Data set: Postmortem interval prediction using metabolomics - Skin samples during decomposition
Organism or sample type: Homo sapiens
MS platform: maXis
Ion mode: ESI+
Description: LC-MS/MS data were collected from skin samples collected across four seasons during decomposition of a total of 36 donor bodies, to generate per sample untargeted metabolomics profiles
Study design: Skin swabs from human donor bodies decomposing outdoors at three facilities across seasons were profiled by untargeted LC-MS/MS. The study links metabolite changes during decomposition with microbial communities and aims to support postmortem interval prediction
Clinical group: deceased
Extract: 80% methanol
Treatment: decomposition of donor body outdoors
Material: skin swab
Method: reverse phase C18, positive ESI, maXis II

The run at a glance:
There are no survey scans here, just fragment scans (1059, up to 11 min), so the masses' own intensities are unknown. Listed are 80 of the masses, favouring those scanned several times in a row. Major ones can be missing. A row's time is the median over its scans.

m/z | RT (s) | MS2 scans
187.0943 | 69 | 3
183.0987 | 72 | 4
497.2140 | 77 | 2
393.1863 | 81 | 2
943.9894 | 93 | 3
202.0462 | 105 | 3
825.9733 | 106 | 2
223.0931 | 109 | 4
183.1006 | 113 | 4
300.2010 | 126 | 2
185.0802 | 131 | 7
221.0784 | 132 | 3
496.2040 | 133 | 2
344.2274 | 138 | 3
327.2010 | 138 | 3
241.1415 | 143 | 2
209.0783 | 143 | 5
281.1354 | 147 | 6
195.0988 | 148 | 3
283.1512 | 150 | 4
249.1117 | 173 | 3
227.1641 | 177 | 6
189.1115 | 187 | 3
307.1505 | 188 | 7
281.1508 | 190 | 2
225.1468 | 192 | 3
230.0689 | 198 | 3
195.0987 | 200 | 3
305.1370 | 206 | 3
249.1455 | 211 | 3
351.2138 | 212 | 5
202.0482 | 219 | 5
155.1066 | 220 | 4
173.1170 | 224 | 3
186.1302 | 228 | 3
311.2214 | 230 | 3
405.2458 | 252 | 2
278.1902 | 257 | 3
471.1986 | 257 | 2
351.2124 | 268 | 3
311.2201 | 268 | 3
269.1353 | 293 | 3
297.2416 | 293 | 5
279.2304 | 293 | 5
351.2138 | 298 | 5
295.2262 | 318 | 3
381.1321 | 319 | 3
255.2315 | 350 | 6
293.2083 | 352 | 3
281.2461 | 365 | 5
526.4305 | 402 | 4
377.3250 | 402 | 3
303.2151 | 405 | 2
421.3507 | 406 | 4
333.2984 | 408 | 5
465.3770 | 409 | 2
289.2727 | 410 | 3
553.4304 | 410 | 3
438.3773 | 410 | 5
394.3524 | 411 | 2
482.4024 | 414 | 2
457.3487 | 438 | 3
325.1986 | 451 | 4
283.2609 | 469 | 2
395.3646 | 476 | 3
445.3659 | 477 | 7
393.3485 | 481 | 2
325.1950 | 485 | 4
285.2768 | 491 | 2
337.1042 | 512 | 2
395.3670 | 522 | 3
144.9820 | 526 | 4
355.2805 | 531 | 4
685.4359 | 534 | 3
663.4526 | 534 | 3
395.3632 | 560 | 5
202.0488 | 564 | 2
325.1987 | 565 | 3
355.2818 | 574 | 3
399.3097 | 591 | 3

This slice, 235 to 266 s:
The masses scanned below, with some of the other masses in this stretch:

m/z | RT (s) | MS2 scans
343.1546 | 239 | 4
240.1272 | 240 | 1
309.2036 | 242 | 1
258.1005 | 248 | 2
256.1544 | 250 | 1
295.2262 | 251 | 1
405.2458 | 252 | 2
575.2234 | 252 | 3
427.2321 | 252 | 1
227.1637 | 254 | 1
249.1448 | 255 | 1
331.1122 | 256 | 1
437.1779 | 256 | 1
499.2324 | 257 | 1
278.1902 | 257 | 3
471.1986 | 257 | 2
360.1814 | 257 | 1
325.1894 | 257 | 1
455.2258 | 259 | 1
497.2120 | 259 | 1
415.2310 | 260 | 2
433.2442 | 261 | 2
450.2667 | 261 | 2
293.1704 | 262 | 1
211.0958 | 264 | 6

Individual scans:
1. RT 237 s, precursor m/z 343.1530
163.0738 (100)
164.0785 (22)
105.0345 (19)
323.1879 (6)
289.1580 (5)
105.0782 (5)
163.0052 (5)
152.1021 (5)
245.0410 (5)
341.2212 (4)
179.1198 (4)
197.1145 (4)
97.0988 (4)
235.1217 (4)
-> [M+H]+ of C20H22O5; best candidate, uncertain: Di(propylene glycol) dibenzoate, CC(COCC(C)OC(=O)c1ccccc1)OC(=O)c1ccccc1. (p = 0.52).
Fragment ions: 163.0738: C10H11O2+; 105.0345: C7H5O+
Structure candidates for C20H22O5 [M+H]+, most likely first: Di(propylene glycol) dibenzoate, CC(COCC(C)OC(=O)c1ccccc1)OC(=O)c1ccccc1: 52%; 2-(2-benzoyloxypropoxy)propyl benzoate, CC(COC(=O)c1ccccc1)OCC(C)OC(=O)c1ccccc1: 8%; none of these: 40%

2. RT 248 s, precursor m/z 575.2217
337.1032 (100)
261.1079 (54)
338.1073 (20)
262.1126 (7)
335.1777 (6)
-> Best ion formula, uncertain: C31H36NaO9+. (p = 0.60).
Fragment ions: 337.1032: C18H18NaO5+; 261.1079: C13H18NaO4+

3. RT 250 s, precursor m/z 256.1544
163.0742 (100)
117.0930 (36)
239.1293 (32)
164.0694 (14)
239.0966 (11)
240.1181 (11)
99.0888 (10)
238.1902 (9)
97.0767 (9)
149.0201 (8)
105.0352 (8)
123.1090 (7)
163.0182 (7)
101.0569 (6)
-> Best ion formula, uncertain: C13H22NO4+. A better scan would help confirm this. (p = 0.74).
Fragment ions: 239.1293: C13H19O4+ loss of NH3; 163.0742: C10H11O2+; 105.0352: C7H5O+

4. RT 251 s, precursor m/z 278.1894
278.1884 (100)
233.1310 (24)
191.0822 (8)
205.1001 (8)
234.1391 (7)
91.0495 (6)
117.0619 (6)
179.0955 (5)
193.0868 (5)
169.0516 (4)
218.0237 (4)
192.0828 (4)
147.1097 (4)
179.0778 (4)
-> Best ion formula, uncertain: C20H24N+.

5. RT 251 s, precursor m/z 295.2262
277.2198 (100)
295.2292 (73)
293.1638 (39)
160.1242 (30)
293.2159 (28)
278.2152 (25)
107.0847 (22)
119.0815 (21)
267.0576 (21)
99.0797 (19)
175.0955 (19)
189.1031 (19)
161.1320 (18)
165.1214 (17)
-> Best ion formula, uncertain: C18H31O3+. Some main peaks are unassigned, so the spectrum may be mixed.

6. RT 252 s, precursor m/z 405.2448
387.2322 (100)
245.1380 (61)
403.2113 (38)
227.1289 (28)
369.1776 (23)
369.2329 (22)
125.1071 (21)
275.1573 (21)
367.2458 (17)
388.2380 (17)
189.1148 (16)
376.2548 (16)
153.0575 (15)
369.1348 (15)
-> Best ion formula, uncertain: C20H37O8+. A better scan would help confirm this. Some main peaks are unassigned, so the spectrum may be mixed.

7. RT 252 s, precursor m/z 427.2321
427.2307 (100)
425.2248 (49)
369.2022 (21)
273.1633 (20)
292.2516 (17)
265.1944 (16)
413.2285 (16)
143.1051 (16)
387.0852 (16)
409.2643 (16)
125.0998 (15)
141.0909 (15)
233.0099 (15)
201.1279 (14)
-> Best ion formula, uncertain: C20H36NaO8+. This ion alone may not settle the call.

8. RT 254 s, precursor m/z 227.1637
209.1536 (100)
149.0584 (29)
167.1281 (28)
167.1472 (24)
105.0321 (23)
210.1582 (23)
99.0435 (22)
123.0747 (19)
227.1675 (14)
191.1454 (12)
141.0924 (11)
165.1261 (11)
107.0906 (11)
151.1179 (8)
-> Likely formula C13H22O3 ([M+H]+, ion C13H23O3+). (p = 0.79).
Fragment ions: 209.1536: C13H21O2+ loss of H2O; 165.1261: C11H17O+ loss of C2H6O2; 141.0924: C8H13O2+ loss of C5H10O; 105.0321: C7H5O+; 99.0435: C5H7O2+

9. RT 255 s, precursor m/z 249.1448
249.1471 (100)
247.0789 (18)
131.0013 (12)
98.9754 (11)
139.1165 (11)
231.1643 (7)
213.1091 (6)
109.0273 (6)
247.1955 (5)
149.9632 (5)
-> Elutes with scan 8, and together they fit one molecule, C13H22O3, as [M+H]+ there and [M+Na]+ here. Without that clue: Best ion formula, uncertain: C15H21O3+. A better scan would help confirm this.

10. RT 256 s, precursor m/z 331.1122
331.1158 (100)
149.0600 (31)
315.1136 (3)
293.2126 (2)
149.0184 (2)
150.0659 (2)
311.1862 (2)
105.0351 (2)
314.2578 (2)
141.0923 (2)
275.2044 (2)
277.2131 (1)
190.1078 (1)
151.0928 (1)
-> Best ion formula, uncertain: C16H20NaO6+. A better scan would help confirm this. (p = 0.75).
Fragment ions: 331.1158: precursor; 149.0600: C9H9O2+; 141.0923: C8H13O2+; 105.0351: C7H5O+

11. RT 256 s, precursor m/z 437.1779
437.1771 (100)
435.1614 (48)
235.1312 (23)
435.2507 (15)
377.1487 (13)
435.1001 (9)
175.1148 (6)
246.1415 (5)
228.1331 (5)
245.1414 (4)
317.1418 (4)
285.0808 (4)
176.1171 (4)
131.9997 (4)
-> Best ion formula, uncertain: C20H30NaO9+. A better scan would help confirm this.

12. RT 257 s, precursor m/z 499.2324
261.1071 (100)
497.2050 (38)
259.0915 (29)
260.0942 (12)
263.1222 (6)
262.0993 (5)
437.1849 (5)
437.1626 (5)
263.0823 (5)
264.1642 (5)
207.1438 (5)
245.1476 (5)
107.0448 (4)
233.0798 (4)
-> Best ion formula, uncertain: C26H36NaO8+. A better scan would help confirm this. (p = 0.87).
Fragment ions: 261.1071: C13H18NaO4+; 259.0915: C13H16NaO4+

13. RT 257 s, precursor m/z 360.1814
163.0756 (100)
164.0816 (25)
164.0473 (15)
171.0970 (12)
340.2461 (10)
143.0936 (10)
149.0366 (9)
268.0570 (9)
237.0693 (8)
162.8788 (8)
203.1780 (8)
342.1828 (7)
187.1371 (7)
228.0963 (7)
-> Best ion formula, uncertain: C20H26NO5+. A better scan would help confirm this. (p = 0.90).
Fragment ions: 203.1780: C15H23+; 163.0756: C10H11O2+

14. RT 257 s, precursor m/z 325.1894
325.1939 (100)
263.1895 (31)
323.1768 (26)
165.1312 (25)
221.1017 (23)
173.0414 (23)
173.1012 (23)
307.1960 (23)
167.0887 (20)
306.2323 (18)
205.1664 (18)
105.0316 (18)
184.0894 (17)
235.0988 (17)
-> Best ion formula, uncertain: C20H25N2O2+. Some main peaks are unassigned, so the spectrum may be mixed.

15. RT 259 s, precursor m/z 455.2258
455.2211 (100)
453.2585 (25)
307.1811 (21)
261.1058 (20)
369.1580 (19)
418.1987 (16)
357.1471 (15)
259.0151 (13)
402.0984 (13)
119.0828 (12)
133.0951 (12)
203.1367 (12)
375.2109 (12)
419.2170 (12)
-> Best ion formula, uncertain: C21H36NaO9+. This ion alone may not settle the call.

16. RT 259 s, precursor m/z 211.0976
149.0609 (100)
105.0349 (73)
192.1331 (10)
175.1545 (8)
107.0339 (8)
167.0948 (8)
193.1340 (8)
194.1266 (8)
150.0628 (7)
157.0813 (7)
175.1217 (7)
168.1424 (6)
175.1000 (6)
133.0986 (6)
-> Likely 2-(2-Hydroxyethoxy)ethyl benzoate, O=C(OCCOCCO)c1ccccc1 (C11H14O4, [M+H]+). (p = 0.77). Likely class: Benzene and substituted derivatives. A better scan would help confirm this.
Fragment ions: 149.0609: C9H9O2+ (piece *CCOC(=O)c1ccccc1); 107.0339: C3H7O4+; 105.0349: C7H5O+ benzoyl
Structure candidates for C11H14O4 [M+H]+, most likely first: 2-(2-Hydroxyethoxy)ethyl benzoate, O=C(OCCOCCO)c1ccccc1: 77%; none of these: 23%

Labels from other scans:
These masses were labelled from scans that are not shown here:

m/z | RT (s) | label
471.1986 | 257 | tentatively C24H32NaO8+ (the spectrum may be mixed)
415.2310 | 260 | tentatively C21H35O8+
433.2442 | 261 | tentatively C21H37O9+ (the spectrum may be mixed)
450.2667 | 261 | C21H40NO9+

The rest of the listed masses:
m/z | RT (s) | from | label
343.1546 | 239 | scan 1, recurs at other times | tentatively Di(propylene glycol) dibenzoate, C20H22O5 [M+H]+, usually a lab contaminant (perhaps background, or a peak's tail)
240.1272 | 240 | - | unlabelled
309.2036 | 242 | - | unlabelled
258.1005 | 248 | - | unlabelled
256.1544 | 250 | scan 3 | tentatively C13H22NO4+
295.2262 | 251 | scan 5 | tentatively C18H31O3+ (the spectrum may be mixed)
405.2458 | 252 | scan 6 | tentatively C20H37O8+ (the spectrum may be mixed)
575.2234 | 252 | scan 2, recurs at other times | tentatively C31H36NaO9+ (perhaps background, or a peak's tail)
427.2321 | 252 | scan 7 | tentatively C20H36NaO8+
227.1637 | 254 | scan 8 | probably C13H22O3 [M+H]+
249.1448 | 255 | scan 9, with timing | tentatively C15H21O3+, though it may just be [M+Na]+ of the molecule that gives 227.1637 (C13H22O3)
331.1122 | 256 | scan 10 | tentatively C16H20NaO6+
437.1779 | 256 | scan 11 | tentatively C20H30NaO9+
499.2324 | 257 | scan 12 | tentatively C26H36NaO8+
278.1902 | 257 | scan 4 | tentatively C20H24N+
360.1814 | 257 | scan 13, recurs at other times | tentatively C20H26NO5+ (perhaps background, or a peak's tail)
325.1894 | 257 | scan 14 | tentatively C20H25N2O2+ (the spectrum may be mixed)
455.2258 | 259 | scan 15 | tentatively C21H36NaO9+
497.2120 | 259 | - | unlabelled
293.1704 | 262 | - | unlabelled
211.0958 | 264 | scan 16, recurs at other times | likely 2-(2-Hydroxyethoxy)ethyl benzoate, C11H14O4 [M+H]+, usually a lab contaminant (perhaps background, or a peak's tail)